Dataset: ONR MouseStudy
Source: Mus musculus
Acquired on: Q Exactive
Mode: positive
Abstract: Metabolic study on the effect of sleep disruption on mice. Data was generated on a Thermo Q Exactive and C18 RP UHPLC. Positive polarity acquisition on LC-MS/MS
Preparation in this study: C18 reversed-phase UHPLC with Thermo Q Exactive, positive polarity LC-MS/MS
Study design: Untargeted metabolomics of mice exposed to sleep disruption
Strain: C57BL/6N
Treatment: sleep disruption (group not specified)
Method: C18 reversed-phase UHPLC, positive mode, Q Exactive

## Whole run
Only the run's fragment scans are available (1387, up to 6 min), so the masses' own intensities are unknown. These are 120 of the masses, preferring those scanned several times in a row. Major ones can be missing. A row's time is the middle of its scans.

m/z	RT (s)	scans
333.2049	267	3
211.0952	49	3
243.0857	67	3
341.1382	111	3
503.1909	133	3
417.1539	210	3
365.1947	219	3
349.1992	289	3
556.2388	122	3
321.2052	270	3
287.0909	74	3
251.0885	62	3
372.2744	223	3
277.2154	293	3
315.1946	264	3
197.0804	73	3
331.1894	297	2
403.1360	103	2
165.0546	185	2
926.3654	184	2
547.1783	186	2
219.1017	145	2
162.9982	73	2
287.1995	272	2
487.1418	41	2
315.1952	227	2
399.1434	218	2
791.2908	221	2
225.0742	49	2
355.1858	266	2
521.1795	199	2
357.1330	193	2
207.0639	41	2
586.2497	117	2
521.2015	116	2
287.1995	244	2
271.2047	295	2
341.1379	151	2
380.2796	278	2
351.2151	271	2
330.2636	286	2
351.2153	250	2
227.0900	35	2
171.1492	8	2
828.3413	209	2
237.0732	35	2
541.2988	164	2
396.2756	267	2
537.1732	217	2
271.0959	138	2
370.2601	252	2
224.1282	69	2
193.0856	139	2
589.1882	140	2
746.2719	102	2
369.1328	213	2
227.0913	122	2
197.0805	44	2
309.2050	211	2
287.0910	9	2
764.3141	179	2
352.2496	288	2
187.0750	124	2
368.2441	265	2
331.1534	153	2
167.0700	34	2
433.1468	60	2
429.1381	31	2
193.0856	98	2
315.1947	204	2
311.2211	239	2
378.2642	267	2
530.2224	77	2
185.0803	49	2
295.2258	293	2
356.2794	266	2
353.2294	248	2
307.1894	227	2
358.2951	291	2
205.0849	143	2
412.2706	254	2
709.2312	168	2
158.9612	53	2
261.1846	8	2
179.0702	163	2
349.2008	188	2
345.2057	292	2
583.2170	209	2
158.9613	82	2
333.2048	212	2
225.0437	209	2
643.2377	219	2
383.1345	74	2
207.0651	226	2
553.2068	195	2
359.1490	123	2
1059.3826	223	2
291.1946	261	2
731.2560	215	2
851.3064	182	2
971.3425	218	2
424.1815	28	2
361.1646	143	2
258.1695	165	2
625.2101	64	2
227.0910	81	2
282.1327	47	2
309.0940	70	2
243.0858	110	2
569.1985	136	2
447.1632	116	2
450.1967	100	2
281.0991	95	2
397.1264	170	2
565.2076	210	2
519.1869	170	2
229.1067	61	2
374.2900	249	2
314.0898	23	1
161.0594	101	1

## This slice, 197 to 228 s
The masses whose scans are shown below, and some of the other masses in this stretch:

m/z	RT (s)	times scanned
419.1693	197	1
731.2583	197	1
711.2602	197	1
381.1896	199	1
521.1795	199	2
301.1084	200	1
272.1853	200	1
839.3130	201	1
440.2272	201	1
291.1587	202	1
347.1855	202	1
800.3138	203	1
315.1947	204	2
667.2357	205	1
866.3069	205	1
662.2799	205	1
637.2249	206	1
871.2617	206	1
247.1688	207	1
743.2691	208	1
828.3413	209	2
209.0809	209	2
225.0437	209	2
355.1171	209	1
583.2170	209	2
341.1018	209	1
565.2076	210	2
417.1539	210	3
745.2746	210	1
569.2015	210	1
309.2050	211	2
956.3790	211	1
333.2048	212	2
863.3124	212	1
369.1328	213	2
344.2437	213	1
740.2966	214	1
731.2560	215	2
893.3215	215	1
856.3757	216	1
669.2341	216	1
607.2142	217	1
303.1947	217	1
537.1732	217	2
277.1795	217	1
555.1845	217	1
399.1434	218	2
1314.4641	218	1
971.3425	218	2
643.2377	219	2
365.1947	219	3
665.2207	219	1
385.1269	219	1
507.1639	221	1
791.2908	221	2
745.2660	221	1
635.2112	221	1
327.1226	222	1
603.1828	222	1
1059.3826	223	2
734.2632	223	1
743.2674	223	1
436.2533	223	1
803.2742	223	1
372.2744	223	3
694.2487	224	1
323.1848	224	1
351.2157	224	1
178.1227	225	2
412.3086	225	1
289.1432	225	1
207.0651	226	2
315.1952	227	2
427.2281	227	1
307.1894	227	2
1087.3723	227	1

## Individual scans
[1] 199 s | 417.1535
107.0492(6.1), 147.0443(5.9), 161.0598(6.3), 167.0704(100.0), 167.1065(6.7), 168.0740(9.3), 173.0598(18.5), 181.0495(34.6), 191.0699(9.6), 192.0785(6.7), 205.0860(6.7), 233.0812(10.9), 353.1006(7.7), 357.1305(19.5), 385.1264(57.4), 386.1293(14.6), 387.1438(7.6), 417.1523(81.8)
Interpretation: Best ion formula, uncertain: C22H25O8+. A better scan would help confirm this.
Assigned peaks:
107.0492 C7H7O+
147.0443 C9H7O2+
161.0598 C10H9O2+
167.0704 C9H11O3+
167.1065 C10H15O2+
173.0598 C11H9O2+
181.0495 C9H9O4+
191.0699 C11H11O3+
205.0860 C12H13O3+
233.0812 C13H13O4+ loss of C9H12O4
353.1006 C20H17O6+
385.1264 C21H21O7+ loss of CH4O
387.1438 C21H23O7+ loss of CH2O
417.1523 precursor

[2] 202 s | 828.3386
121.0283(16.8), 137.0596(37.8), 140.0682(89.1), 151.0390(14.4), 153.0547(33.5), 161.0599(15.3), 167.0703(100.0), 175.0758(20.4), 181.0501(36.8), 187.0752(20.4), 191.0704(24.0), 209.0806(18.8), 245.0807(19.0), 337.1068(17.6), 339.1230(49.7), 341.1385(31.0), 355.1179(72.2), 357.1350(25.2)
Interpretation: [M+NH4]+ of C42H50O16; a weak lead is COc1cc(C(O)C(CO)Oc2c(OC)cc(C(O)C(CO)Oc3c(OC)cc(C4Oc5c(OC)cc(C=CCO)cc5C4CO)cc3OC)cc2OC)ccc1O or something close to it.
Chance of each structure for C42H50O16 [M+NH4]+:
COc1cc(C(O)C(CO)Oc2c(OC)cc(C(O)C(CO)Oc3c(OC)cc(C4Oc5c(OC)cc(C=CCO)cc5C4CO)cc3OC)cc2OC)ccc1O (0.41)
Phyllostadimer A, COc1cc(C(O)C2COC(c3cc(OC)c(O)c(OC)c3)C(C3COC(C(O)c4ccc(O)c(OC)c4)COC3c3cc(OC)c(O)c(OC)c3)CO2)ccc1O (0.08)
not listed (0.51)
Assigned peaks:
121.0283 C7H5O2+
151.0390 C8H7O3+
153.0547 C8H9O3+
161.0599 C10H9O2+
167.0703 C9H11O3+
175.0758 C11H11O2+
181.0501 C9H9O4+
187.0752 C12H11O2+
191.0704 C11H11O3+
209.0806 C11H13O4+
245.0807 C14H13O4+
337.1068 C20H17O5+
339.1230 C20H19O5+
341.1385 C20H21O5+
355.1179 C20H19O6+
357.1350 C20H21O6+

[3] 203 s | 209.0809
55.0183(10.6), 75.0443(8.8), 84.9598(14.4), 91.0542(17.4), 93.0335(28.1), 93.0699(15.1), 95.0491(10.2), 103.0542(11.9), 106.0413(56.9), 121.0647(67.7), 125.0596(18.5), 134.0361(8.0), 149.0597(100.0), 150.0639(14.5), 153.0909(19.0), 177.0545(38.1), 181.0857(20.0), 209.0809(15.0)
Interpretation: Ion formula C11H13O4+; adduct and structure open.
Assigned peaks:
55.0183 C3H3O+ loss of C8H10O3
75.0443 C3H7O2+ loss of C8H6O2
91.0542 C7H7+ loss of C4H6O4
93.0335 C6H5O+ loss of C5H8O3
93.0699 C7H9+ loss of C4H4O4
95.0491 C6H7O+ loss of C5H6O3
103.0542 C8H7+ loss of C3H6O4
106.0413 C7H6O+•
121.0647 C8H9O+ loss of C3H4O3
125.0596 C7H9O2+ loss of C4H4O2
149.0597 C9H9O2+ loss of C2H4O2
153.0909 C9H13O2+ loss of C2O2
177.0545 C10H9O3+ loss of CH4O
181.0857 C10H13O3+ loss of CO
209.0809 precursor

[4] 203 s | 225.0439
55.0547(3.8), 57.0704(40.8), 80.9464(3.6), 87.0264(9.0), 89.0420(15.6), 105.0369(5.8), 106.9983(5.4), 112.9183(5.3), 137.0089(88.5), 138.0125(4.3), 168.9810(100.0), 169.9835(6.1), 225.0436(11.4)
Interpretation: Best ion formula, uncertain: C8H17OS3+.
Chance of each structure for C8H16OS3 [M+H]+:
CC1(C)CS(=O)CC(C)(C)SS1 (in silico) (0.08)
Foetisulfide A, CCC(C)SSCC=C[S+](C)[O-] (0.05)
CC1(C)CS(=O)C(C)(C)CSS1 (in silico) (0.04)
CC1(C)CSSCC(C)(C)S1=O (in silico) (0.03)
not listed (0.80)
Assigned peaks:
57.0704 C4H9+ loss of C4H8OS3
87.0264 C4H7S+ loss of C4H10OS2
89.0420 C4H9S+ loss of C4H8OS2
105.0369 C4H9OS+ loss of C4H8S2
106.9983 C3H7S2+ loss of C5H10OS
137.0089 C4H9OS2+ loss of C4H8S
168.9810 C4H9OS3+ loss of C4H8
225.0436 precursor

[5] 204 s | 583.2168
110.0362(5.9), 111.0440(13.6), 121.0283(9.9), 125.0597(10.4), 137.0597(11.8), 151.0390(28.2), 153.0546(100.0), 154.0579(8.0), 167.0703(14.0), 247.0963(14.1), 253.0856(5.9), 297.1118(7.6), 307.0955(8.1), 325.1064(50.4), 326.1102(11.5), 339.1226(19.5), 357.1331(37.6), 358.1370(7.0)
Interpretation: Best ion formula, uncertain: C31H35O11+.
Assigned peaks:
111.0440 C6H7O2+
121.0283 C7H5O2+
125.0597 C7H9O2+
151.0390 C8H7O3+
153.0546 C8H9O3+
167.0703 C9H11O3+
247.0963 C14H15O4+
253.0856 C16H13O3+
297.1118 C18H17O4+
307.0955 C19H15O4+
325.1064 C19H17O5+
339.1226 C20H19O5+
357.1331 C20H21O6+

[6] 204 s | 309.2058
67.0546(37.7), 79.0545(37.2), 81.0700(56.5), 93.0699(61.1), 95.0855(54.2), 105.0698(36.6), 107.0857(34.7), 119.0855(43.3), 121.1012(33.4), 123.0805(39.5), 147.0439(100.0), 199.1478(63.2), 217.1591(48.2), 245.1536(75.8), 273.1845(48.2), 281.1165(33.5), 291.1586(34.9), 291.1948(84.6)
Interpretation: Ion formula C18H29O4+; adduct and structure open.
Assigned peaks:
67.0546 C5H7+
79.0545 C6H7+
81.0700 C6H9+
93.0699 C7H9+
95.0855 C7H11+
105.0698 C8H9+
107.0857 C8H11+
119.0855 C9H11+ loss of C9H18O4
121.1012 C9H13+ loss of C9H16O4
123.0805 C8H11O+ loss of C10H18O3
147.0439 C9H7O2+
199.1478 C15H19+
217.1591 C15H21O+ loss of C3H8O3
245.1536 C16H21O2+
273.1845 C18H25O2+ loss of 2 H2O
291.1948 C18H27O3+ loss of H2O

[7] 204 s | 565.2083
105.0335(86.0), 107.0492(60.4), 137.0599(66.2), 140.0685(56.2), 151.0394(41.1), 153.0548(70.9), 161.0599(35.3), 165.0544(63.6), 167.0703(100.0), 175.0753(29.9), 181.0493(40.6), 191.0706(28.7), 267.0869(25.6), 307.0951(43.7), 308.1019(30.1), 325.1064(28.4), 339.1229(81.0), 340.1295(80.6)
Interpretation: Best ion formula, uncertain: C31H33O10+. A better scan would help confirm this.
Assigned peaks:
105.0335 C7H5O+
107.0492 C7H7O+
151.0394 C8H7O3+
153.0548 C8H9O3+
161.0599 C10H9O2+
165.0544 C9H9O3+
167.0703 C9H11O3+
175.0753 C11H11O2+
181.0493 C9H9O4+
191.0706 C11H11O3+
267.0869 C13H15O6+
307.0951 C19H15O4+
325.1064 C19H17O5+
339.1229 C20H19O5+
340.1295 C20H20O5+•

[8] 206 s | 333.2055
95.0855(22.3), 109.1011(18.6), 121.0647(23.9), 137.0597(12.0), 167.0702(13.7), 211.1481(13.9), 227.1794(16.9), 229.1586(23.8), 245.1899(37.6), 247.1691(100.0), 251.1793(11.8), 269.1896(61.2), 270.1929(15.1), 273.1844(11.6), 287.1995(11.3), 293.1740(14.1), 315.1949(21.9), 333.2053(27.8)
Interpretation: Ion formula C20H29O4+; adduct and structure open.
Assigned peaks:
95.0855 C7H11+
109.1011 C8H13+
121.0647 C8H9O+
167.0702 C9H11O3+ loss of C11H18O
211.1481 C16H19+ loss of C4H10O4
227.1794 C17H23+ loss of C3H6O4
229.1586 C16H21O+ loss of C4H8O3
245.1899 C17H25O+ loss of C3H4O3
247.1691 C16H23O2+ loss of C4H6O2
251.1793 C19H23+
269.1896 C19H25O+ loss of CH2O2 + H2O
273.1844 C18H25O2+ loss of C2H4O2
287.1995 C19H27O2+ loss of CH2O2
293.1740 C17H25O4+ loss of C3H4
315.1949 C20H27O3+ loss of H2O
333.2053 precursor

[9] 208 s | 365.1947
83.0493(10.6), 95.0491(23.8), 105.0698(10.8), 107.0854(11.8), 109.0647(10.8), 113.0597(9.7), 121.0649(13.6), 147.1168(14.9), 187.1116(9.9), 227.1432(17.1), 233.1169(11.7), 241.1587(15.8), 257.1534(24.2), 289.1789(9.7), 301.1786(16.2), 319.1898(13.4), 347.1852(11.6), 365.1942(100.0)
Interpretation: Ion C20H29O6+, likely [M+H]+ of C20H28O6; structure open.
Assigned peaks:
83.0493 C5H7O+
95.0491 C6H7O+
105.0698 C8H9+
107.0854 C8H11+
109.0647 C7H9O+
113.0597 C6H9O2+
121.0649 C8H9O+
147.1168 C11H15+
187.1116 C13H15O+ loss of C7H14O5
227.1432 C16H19O+ loss of C4H10O5
233.1169 C14H17O3+ loss of C6H12O3
241.1587 C17H21O+ loss of C3H8O5
257.1534 C17H21O2+ loss of C3H8O4
289.1789 C18H25O3+ loss of C2H4O3
301.1786 C19H25O3+ loss of CH2O2 + H2O
319.1898 C19H27O4+ loss of CH2O2
347.1852 C20H27O5+ loss of H2O
365.1942 precursor

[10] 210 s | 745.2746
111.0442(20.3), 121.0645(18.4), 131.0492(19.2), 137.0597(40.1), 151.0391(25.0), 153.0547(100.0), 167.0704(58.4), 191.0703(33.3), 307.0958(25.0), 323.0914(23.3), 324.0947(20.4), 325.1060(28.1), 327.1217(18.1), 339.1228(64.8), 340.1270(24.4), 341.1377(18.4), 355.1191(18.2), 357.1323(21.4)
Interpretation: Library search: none. No confident formula. Small ions: 153.0547 C8H9O3+, 111.0442 C6H7O2+.

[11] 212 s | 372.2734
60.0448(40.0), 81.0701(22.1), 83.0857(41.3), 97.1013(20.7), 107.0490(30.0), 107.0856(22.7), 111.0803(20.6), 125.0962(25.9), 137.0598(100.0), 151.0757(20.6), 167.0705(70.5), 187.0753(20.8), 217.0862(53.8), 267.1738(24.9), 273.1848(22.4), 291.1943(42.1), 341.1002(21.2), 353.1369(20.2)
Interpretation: Best ion formula, uncertain: C20H38NO5+.
Chance of each structure for C20H34O5 [M+NH4]+:
PGD1, CCCCCC(O)C=CC1C(=O)CC(O)C1CCCCCCC(=O)O (0.11)
6-O-acetyl hygrophorone A12, CCCCCCCCCCCCC(OC(C)=O)C1(O)C(=O)C=CC1O (0.04)
alprostadil, CCCCCC(O)C=CC1C(O)CC(=O)C1CCCCCCC(=O)O (0.04)
not listed (0.81)
Assigned peaks:
60.0448 C2H6NO+
81.0701 C6H9+
83.0857 C6H11+
97.1013 C7H13+
107.0490 C7H7O+
107.0856 C8H11+
111.0803 C7H11O+
125.0962 C8H13O+
151.0757 C9H11O2+
167.0705 C9H11O3+
187.0753 C12H11O2+
273.1848 C18H25O2+
291.1943 C18H27O3+

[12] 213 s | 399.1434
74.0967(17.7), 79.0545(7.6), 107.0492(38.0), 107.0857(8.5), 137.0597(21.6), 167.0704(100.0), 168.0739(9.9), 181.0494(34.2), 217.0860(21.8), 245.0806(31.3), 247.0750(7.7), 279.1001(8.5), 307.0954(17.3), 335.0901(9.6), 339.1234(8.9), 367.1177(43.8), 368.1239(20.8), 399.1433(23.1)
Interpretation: Ion formula C22H23O7+; adduct and structure open.
Assigned peaks:
79.0545 C6H7+
107.0492 C7H7O+
107.0857 C8H11+
167.0704 C9H11O3+
181.0494 C9H9O4+
217.0860 C13H13O3+ loss of C9H10O4
245.0806 C14H13O4+ loss of C8H10O3
247.0750 C17H11O2+ loss of C5H12O5
279.1001 C18H15O3+ loss of C4H8O4
307.0954 C19H15O4+ loss of C3H8O3
335.0901 C20H15O5+
339.1234 C20H19O5+ loss of C2H4O2
367.1177 C21H19O6+ loss of CH4O
399.1433 precursor

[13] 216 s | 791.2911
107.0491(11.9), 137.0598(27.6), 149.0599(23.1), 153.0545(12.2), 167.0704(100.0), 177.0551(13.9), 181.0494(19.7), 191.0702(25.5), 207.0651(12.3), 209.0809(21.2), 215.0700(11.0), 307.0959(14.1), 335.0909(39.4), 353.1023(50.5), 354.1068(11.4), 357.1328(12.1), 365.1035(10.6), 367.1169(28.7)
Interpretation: Ion formula C42H47O15+; adduct and structure open.
Assigned peaks:
107.0491 C7H7O+
149.0599 C9H9O2+
153.0545 C8H9O3+
167.0704 C9H11O3+
177.0551 C10H9O3+
181.0494 C9H9O4+
191.0702 C11H11O3+
207.0651 C11H11O4+
209.0809 C11H13O4+
215.0700 C13H11O3+
307.0959 C19H15O4+
335.0909 C20H15O5+
353.1023 C20H17O6+
357.1328 C20H21O6+
365.1035 C21H17O6+
367.1169 C21H19O6+

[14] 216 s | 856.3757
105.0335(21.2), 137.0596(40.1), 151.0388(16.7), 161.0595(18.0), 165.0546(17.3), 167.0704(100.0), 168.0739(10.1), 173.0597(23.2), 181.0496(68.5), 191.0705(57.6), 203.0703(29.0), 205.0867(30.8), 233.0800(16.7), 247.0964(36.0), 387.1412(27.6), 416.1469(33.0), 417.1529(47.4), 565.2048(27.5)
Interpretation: Ion C44H58NO16+, likely [M+NH4]+ of C44H54O16; structure open.
Assigned peaks:
105.0335 C7H5O+
151.0388 C8H7O3+
161.0595 C10H9O2+
165.0546 C9H9O3+
167.0704 C9H11O3+
173.0597 C11H9O2+
181.0496 C9H9O4+
191.0705 C11H11O3+
203.0703 C12H11O3+
205.0867 C12H13O3+
233.0800 C13H13O4+
247.0964 C14H15O4+
417.1529 C22H25O8+
565.2048 C31H33O10+

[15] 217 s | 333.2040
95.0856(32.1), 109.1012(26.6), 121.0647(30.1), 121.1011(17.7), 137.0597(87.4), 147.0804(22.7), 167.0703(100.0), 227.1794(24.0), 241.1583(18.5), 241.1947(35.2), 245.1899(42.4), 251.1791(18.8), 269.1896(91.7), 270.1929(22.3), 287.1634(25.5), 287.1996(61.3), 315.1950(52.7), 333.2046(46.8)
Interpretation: Ion C20H29O4+, likely [M+H]+ of C20H28O4; structure open.
Assigned peaks:
95.0856 C7H11+
109.1012 C8H13+
121.0647 C8H9O+
121.1011 C9H13+
147.0804 C10H11O+ loss of C10H18O3
167.0703 C9H11O3+ loss of C11H18O
227.1794 C17H23+ loss of C3H6O4
241.1583 C17H21O+ loss of C3H8O3
241.1947 C18H25+ loss of C2H4O4
245.1899 C17H25O+ loss of C3H4O3
251.1791 C19H23+
269.1896 C19H25O+ loss of CH2O2 + H2O
287.1634 C18H23O3+ loss of C2H6O
287.1996 C19H27O2+ loss of CH2O2
315.1950 C20H27O3+ loss of H2O
333.2046 precursor

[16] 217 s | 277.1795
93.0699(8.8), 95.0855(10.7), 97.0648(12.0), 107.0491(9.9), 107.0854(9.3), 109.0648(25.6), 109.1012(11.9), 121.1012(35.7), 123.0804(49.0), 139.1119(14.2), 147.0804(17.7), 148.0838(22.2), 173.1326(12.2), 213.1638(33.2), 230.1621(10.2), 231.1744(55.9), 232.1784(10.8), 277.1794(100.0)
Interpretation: Ion formula C17H25O3+; adduct and structure open.
Assigned peaks:
93.0699 C7H9+ loss of C10H16O3
95.0855 C7H11+ loss of C10H14O3
97.0648 C6H9O+ loss of C11H16O2
107.0491 C7H7O+ loss of C10H18O2
107.0854 C8H11+ loss of C9H14O3
109.0648 C7H9O+ loss of C10H16O2
109.1012 C8H13+ loss of C9H12O3
121.1012 C9H13+ loss of C8H12O3
123.0804 C8H11O+ loss of C9H14O2
139.1119 C9H15O+ loss of C8H10O2
147.0804 C10H11O+ loss of C7H14O2
173.1326 C13H17+ loss of C4H8O3
213.1638 C16H21+ loss of CH2O2 + H2O
231.1744 C16H23O+ loss of CH2O2
277.1794 precursor

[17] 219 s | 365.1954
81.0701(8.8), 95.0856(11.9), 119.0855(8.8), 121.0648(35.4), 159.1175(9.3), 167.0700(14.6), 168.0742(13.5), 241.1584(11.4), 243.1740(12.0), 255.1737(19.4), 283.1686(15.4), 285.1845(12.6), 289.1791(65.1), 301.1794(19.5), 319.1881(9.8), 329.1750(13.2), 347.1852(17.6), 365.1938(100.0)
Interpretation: Ion C20H29O6+, likely [M+H]+ of C20H28O6; structure open.
Assigned peaks:
81.0701 C6H9+
95.0856 C7H11+
119.0855 C9H11+
121.0648 C8H9O+
159.1175 C12H15+
167.0700 C9H11O3+ loss of C11H18O3
241.1584 C17H21O+ loss of C3H8O5
243.1740 C17H23O+ loss of C3H6O5
255.1737 C18H23O+ loss of C2H6O5
283.1686 C19H23O2+
285.1845 C19H25O2+ loss of CH4O4
289.1791 C18H25O3+ loss of C2H4O3
301.1794 C19H25O3+ loss of CH2O2 + H2O
329.1750 C20H25O4+ loss of 2 H2O
347.1852 C20H27O5+ loss of H2O
365.1938 precursor

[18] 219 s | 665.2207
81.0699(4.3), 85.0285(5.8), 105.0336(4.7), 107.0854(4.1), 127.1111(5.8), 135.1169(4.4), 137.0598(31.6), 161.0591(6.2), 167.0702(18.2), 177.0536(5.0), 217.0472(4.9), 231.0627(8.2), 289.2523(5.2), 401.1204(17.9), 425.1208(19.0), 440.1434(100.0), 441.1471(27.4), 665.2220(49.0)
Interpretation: Ion C33H38NaO13+, likely [M+Na]+ of C33H38O13; structure open. Likely class: Furanoid lignans.
Chance of each structure for C33H38O13 [M+Na]+:
HDPP-syringaresinol, COc1cc(C(=O)C(CO)Oc2c(OC)cc(C3OCC4C(c5cc(OC)c(O)c(OC)c5)OCC34)cc2OC)cc(OC)c1O (in silico) (0.23)
not listed (0.77)
Assigned peaks:
81.0699 C6H9+
85.0285 C4H5O2+
105.0336 C7H5O+
107.0854 C8H11+
127.1111 C8H15O+
135.1169 C10H15+
161.0591 C10H9O2+
167.0702 C9H11O3+
177.0536 C10H9O3+
217.0472 C10H10NaO4+
231.0627 C11H12NaO4+
401.1204 C19H22NaO8+
440.1434 C22H25NaO8+•
665.2220 precursor

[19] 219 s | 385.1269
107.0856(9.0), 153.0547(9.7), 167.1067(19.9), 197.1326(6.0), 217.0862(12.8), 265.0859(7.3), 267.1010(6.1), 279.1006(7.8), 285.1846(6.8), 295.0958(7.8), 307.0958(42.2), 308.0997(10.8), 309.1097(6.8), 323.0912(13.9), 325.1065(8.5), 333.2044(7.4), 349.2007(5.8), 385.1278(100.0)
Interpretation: Ion formula C21H21O7+; adduct and structure open.
Assigned peaks:
107.0856 C8H11+
153.0547 C8H9O3+
167.1067 C10H15O2+
197.1326 C15H17+ loss of C6H4O7
217.0862 C13H13O3+ loss of C8H8O4
265.0859 C17H13O3+ loss of C4H8O4
267.1010 C17H15O3+ loss of C4H6O4
279.1006 C18H15O3+ loss of C3H6O4
295.0958 C18H15O4+ loss of C3H6O3
307.0958 C19H15O4+ loss of C2H6O3
323.0912 C19H15O5+ loss of C2H6O2
325.1065 C19H17O5+ loss of C2H4O2
385.1278 precursor

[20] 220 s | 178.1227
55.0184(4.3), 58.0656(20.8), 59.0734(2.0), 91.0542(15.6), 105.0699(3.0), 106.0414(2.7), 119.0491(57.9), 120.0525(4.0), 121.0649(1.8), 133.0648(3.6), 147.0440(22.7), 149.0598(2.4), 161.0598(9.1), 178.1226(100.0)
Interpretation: Ion formula C11H16NO+; adduct and structure open.
Chance of each structure for C11H16NO [M]+:
(2-formylphenyl)methyl-trimethylazanium, C[N+](C)(C)Cc1ccccc1C=O (0.16)
trimethyl(phenacyl)azanium, C[N+](C)(C)CC(=O)c1ccccc1 (0.09)
(3-formylphenyl)methyl-trimethylazanium, C[N+](C)(C)Cc1cccc(C=O)c1 (0.06)
not listed (0.69)
Assigned peaks:
55.0184 C3H3O+ loss of C8H13N
58.0656 C3H8N+ loss of C8H8O
91.0542 C7H7+ loss of C4H9NO
105.0699 C8H9+ loss of C3H7NO
119.0491 C8H7O+ loss of C3H9N
133.0648 C9H9O+ loss of C2H7N
178.1226 precursor

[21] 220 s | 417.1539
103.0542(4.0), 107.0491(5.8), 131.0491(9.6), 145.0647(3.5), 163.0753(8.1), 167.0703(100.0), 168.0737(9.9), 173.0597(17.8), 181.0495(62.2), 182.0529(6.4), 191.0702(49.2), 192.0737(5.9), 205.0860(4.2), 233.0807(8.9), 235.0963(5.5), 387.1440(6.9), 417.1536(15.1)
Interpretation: Ion formula C22H25O8+; adduct and structure open. Likely class: Furanoid lignans.
Assigned peaks:
107.0491 C7H7O+
131.0491 C9H7O+
163.0753 C10H11O2+
167.0703 C9H11O3+
173.0597 C11H9O2+
181.0495 C9H9O4+
191.0702 C11H11O3+
205.0860 C12H13O3+
233.0807 C13H13O4+ loss of C9H12O4
235.0963 C13H15O4+ loss of C9H10O4
387.1440 C21H23O7+ loss of CH2O
417.1536 precursor

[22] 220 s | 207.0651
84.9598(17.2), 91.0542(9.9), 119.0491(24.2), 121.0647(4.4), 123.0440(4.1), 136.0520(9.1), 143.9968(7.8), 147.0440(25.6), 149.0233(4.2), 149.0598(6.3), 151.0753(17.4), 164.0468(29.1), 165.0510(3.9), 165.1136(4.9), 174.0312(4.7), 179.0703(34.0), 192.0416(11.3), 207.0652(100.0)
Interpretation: Ion formula C11H11O4+; adduct and structure open.
Assigned peaks:
91.0542 C7H7+ loss of C4H4O4
119.0491 C8H7O+ loss of C3H4O3
121.0647 C8H9O+ loss of C3H2O3
123.0440 C7H7O2+ loss of C4H4O2
136.0520 C8H8O2+•
147.0440 C9H7O2+ loss of C2H4O2
149.0233 C8H5O3+ loss of C3H6O
149.0598 C9H9O2+ loss of C2H2O2
151.0753 C9H11O2+ loss of C2O2
164.0468 C9H8O3+•
174.0312 C10H6O3+•
179.0703 C10H11O3+ loss of CO
192.0416 C10H8O4+•
207.0652 precursor

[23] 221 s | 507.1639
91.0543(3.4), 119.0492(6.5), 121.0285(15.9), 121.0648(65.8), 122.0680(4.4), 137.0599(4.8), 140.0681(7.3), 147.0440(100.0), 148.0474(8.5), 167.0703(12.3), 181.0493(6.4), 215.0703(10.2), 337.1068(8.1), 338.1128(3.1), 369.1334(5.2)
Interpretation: Best ion formula, uncertain: C28H27O9+.
Assigned peaks:
119.0492 C8H7O+
121.0285 C7H5O2+
121.0648 C8H9O+
147.0440 C9H7O2+
167.0703 C9H11O3+
181.0493 C9H9O4+
215.0703 C13H11O3+
337.1068 C20H17O5+ loss of C8H10O4
369.1334 C21H21O6+ loss of C7H6O3

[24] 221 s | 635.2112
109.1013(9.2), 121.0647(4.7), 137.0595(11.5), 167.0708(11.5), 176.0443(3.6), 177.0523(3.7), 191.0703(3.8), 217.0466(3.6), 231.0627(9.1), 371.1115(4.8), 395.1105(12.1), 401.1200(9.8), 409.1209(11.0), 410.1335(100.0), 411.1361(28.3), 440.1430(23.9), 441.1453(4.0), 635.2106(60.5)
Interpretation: Ion C32H36NaO12+, likely [M+Na]+ of C32H36O12; structure open. Likely class: Furanoid lignans.
Chance of each structure for C32H36O12 [M+Na]+:
COc1cc(C2OCC3C(c4cc(OC)c(OC(CO)C(=O)c5cc(OC)c(O)c(OC)c5)c(OC)c4)OCC23)ccc1O (in silico) (0.10)
not listed (0.90)
Assigned peaks:
109.1013 C8H13+
121.0647 C8H9O+
167.0708 C9H11O3+
231.0627 C11H12NaO4+
401.1200 C19H22NaO8+
410.1335 C21H23NaO7+•
440.1430 C22H25NaO8+•
635.2106 precursor

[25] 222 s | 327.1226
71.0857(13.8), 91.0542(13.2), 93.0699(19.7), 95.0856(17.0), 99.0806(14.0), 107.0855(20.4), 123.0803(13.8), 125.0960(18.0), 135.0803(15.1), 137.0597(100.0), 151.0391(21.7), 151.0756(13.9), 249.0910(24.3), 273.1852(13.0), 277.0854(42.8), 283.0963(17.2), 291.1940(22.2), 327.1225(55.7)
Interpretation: Ion formula C19H19O5+; adduct and structure open.
Assigned peaks:
71.0857 C5H11+
91.0542 C7H7+
93.0699 C7H9+
95.0856 C7H11+
99.0806 C6H11O+
107.0855 C8H11+
123.0803 C8H11O+
125.0960 C8H13O+
135.0803 C9H11O+ loss of C10H8O4
151.0391 C8H7O3+ loss of C11H12O2
151.0756 C9H11O2+ loss of C10H8O3
249.0910 C17H13O2+ loss of C2H6O3
277.0854 C18H13O3+
283.0963 C17H15O4+ loss of C2H4O
327.1225 precursor

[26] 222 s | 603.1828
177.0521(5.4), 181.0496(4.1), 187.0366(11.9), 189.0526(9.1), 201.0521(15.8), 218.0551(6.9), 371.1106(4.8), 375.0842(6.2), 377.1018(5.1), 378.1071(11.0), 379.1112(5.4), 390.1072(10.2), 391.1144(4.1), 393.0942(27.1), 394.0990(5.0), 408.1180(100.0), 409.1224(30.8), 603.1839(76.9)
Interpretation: Ion C31H32NaO11+, likely [M+Na]+ of C31H32O11; structure open. Likely class: 2-arylbenzofuran flavonoids.
Chance of each structure for C31H32O11 [M+Na]+:
COc1cc(C(=O)C(CO)Oc2c(OC)cc(C3Oc4c(OC)cc(C=CC=O)cc4C3CO)cc2OC)ccc1O (in silico) (0.16)
not listed (0.84)
Assigned peaks:
177.0521 C8H10NaO3+
181.0496 C9H9O4+
187.0366 C9H8NaO3+
189.0526 C9H10NaO3+
201.0521 C10H10NaO3+
377.1018 C22H17O6+
378.1071 C20H19NaO6+•
390.1072 C21H19NaO6+•
391.1144 C21H20NaO6+
393.0942 C20H18NaO7+
408.1180 C21H21NaO7+•
603.1839 precursor

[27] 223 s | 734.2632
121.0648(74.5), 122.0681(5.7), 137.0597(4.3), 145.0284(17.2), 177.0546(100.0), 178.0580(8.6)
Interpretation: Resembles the [M+NH4]+ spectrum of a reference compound (COC(=O)C1=COC(OC2OC(CO)C(O)C(O)C2O)C(=CCOC(=O)C=Cc2ccccc2)C1CC(=O)OCCc1ccc(O)cc1, m/z 688.2600); the precursor differs by +CH2O2. So [M+NH4]+ of C35H40O16. The scaffold is a hypothesis.
Assigned peaks:
121.0648 C8H9O+
177.0546 C10H9O3+

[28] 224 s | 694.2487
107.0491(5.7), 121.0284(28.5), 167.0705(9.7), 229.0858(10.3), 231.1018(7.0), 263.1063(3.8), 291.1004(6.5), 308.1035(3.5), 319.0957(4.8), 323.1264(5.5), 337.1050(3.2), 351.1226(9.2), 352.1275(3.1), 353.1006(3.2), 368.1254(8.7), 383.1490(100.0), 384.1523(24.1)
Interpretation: Ion C36H40NO13+, likely [M+NH4]+ of C36H36O13; structure open.
Assigned peaks:
107.0491 C7H7O+
121.0284 C7H5O2+
167.0705 C9H11O3+
229.0858 C14H13O3+
231.1018 C14H15O3+
291.1004 C19H15O3+
319.0957 C20H15O4+
323.1264 C20H19O4+
351.1226 C21H19O5+
383.1490 C22H23O6+

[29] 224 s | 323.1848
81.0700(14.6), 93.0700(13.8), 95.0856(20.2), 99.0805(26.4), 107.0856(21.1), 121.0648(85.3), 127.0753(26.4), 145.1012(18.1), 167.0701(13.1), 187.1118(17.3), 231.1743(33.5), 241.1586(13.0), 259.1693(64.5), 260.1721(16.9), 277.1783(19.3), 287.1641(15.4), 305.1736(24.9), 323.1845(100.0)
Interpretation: Ion formula C18H27O5+; adduct and structure open.
Assigned peaks:
81.0700 C6H9+
93.0700 C7H9+
95.0856 C7H11+
99.0805 C6H11O+
107.0856 C8H11+
121.0648 C8H9O+
127.0753 C7H11O2+ loss of C11H16O3
145.1012 C11H13+ loss of C7H14O5
167.0701 C9H11O3+ loss of C9H16O2
187.1118 C13H15O+ loss of C5H12O4
231.1743 C16H23O+ loss of C2H4O4
241.1586 C17H21O+
259.1693 C17H23O2+ loss of CH2O2 + H2O
277.1783 C17H25O3+ loss of CH2O2
287.1641 C18H23O3+ loss of 2 H2O
305.1736 C18H25O4+ loss of H2O
323.1845 precursor

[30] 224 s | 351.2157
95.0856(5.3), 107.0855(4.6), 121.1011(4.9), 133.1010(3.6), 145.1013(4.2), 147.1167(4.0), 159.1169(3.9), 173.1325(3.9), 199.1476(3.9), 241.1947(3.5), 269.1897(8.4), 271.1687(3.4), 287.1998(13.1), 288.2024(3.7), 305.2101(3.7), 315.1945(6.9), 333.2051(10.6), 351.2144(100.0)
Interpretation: Ion formula C20H31O5+; adduct and structure open.
Assigned peaks:
95.0856 C7H11+
107.0855 C8H11+
121.1011 C9H13+
133.1010 C10H13+
145.1013 C11H13+
147.1167 C11H15+
159.1169 C12H15+ loss of C8H16O5
173.1325 C13H17+ loss of C7H14O5
199.1476 C15H19+ loss of C5H12O5
241.1947 C18H25+ loss of C2H6O5
269.1897 C19H25O+
271.1687 C18H23O2+
287.1998 C19H27O2+ loss of CH2O2 + H2O
305.2101 C19H29O3+ loss of CH2O2
315.1945 C20H27O3+ loss of 2 H2O
333.2051 C20H29O4+ loss of H2O
351.2144 precursor

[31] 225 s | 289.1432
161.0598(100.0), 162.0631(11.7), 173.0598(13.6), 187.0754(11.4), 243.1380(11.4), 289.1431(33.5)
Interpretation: Ion formula C17H21O4+; adduct and structure open. Likely class: Prenol lipids.
Assigned peaks:
161.0598 C10H9O2+ loss of C7H12O2
173.0598 C11H9O2+ loss of C6H12O2
187.0754 C12H11O2+ loss of C5H10O2
243.1380 C16H19O2+ loss of CH2O2
289.1431 precursor

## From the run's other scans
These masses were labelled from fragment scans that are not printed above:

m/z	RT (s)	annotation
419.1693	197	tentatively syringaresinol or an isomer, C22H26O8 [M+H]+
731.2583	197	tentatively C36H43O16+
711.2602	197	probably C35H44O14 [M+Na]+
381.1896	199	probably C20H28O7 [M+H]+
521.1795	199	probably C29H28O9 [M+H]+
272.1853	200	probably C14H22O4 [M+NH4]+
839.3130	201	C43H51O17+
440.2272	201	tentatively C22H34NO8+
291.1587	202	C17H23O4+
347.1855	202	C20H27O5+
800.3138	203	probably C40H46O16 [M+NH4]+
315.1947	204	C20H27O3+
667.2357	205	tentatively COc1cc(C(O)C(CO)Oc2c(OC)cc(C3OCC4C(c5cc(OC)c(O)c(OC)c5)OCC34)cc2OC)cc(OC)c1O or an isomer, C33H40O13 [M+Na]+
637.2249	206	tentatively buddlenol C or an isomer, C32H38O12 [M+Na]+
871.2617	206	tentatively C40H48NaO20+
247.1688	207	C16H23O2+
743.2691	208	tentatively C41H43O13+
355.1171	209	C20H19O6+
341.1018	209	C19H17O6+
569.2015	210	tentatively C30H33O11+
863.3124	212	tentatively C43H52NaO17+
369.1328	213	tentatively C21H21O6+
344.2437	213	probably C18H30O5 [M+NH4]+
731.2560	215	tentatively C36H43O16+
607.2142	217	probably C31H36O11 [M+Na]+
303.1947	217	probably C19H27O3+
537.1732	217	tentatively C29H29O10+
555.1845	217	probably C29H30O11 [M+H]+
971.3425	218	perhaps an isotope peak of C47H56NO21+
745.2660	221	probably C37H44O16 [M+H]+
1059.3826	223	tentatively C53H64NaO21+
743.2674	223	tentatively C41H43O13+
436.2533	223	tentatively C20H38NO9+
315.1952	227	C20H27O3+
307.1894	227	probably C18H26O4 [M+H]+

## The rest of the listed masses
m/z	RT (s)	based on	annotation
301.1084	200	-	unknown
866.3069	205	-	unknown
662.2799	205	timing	probably [M+NH4]+ of the molecule that gives 667.2357 (C33H40O13)
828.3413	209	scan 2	tentatively COc1cc(C(O)C(CO)Oc2c(OC)cc(C(O)C(CO)Oc3c(OC)cc(C4Oc5c(OC)cc(C=CCO)cc5C4CO)cc3OC)cc2OC)ccc1O or an isomer, C42H50O16 [M+NH4]+
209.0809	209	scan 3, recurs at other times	C11H13O4+ (perhaps background, or a peak's tail)
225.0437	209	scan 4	tentatively C8H17OS3+
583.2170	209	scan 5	tentatively C31H35O11+
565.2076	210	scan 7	tentatively C31H33O10+
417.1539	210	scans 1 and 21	tentatively C22H25O8+
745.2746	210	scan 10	unknown
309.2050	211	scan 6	C18H29O4+
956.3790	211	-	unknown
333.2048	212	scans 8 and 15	probably C20H28O4 [M+H]+
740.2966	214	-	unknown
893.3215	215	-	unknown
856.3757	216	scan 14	probably C44H54O16 [M+NH4]+
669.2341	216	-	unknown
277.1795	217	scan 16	C17H25O3+
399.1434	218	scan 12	C22H23O7+
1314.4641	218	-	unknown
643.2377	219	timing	probably [M+H]+ of the molecule that gives 665.2207 (C33H38O13)
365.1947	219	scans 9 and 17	probably C20H28O6 [M+H]+
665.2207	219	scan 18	probably C33H38O13 [M+Na]+
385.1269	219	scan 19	C21H21O7+
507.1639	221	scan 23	tentatively C28H27O9+
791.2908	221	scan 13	C42H47O15+
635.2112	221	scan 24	probably C32H36O12 [M+Na]+
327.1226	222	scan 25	C19H19O5+
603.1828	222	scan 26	probably C31H32O11 [M+Na]+
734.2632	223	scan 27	probably C35H40O16 [M+NH4]+
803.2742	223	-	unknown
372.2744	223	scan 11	tentatively C20H38NO5+
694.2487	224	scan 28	probably C36H36O13 [M+NH4]+
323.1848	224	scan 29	C18H27O5+
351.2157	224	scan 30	C20H31O5+
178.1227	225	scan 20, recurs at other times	C11H16NO+ (perhaps background, or a peak's tail)
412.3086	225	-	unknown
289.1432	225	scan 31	C17H21O4+
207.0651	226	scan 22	C11H11O4+
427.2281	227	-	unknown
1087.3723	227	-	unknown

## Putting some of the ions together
- At 205 s, 2 masses probably come from one molecule, tentatively COc1cc(C(O)C(CO)Oc2c(OC)cc(C3OCC4C(c5cc(OC)c(O)c(OC)c5)OCC34)cc2OC)cc(OC)c1O or an isomer (C33H40O13): 667.2357 [M+Na]+ and 662.2799 [M+NH4]+.
- At 219 s, 2 masses probably come from one molecule, C33H38O13: 665.2207 [M+Na]+ and 643.2377 [M+H]+.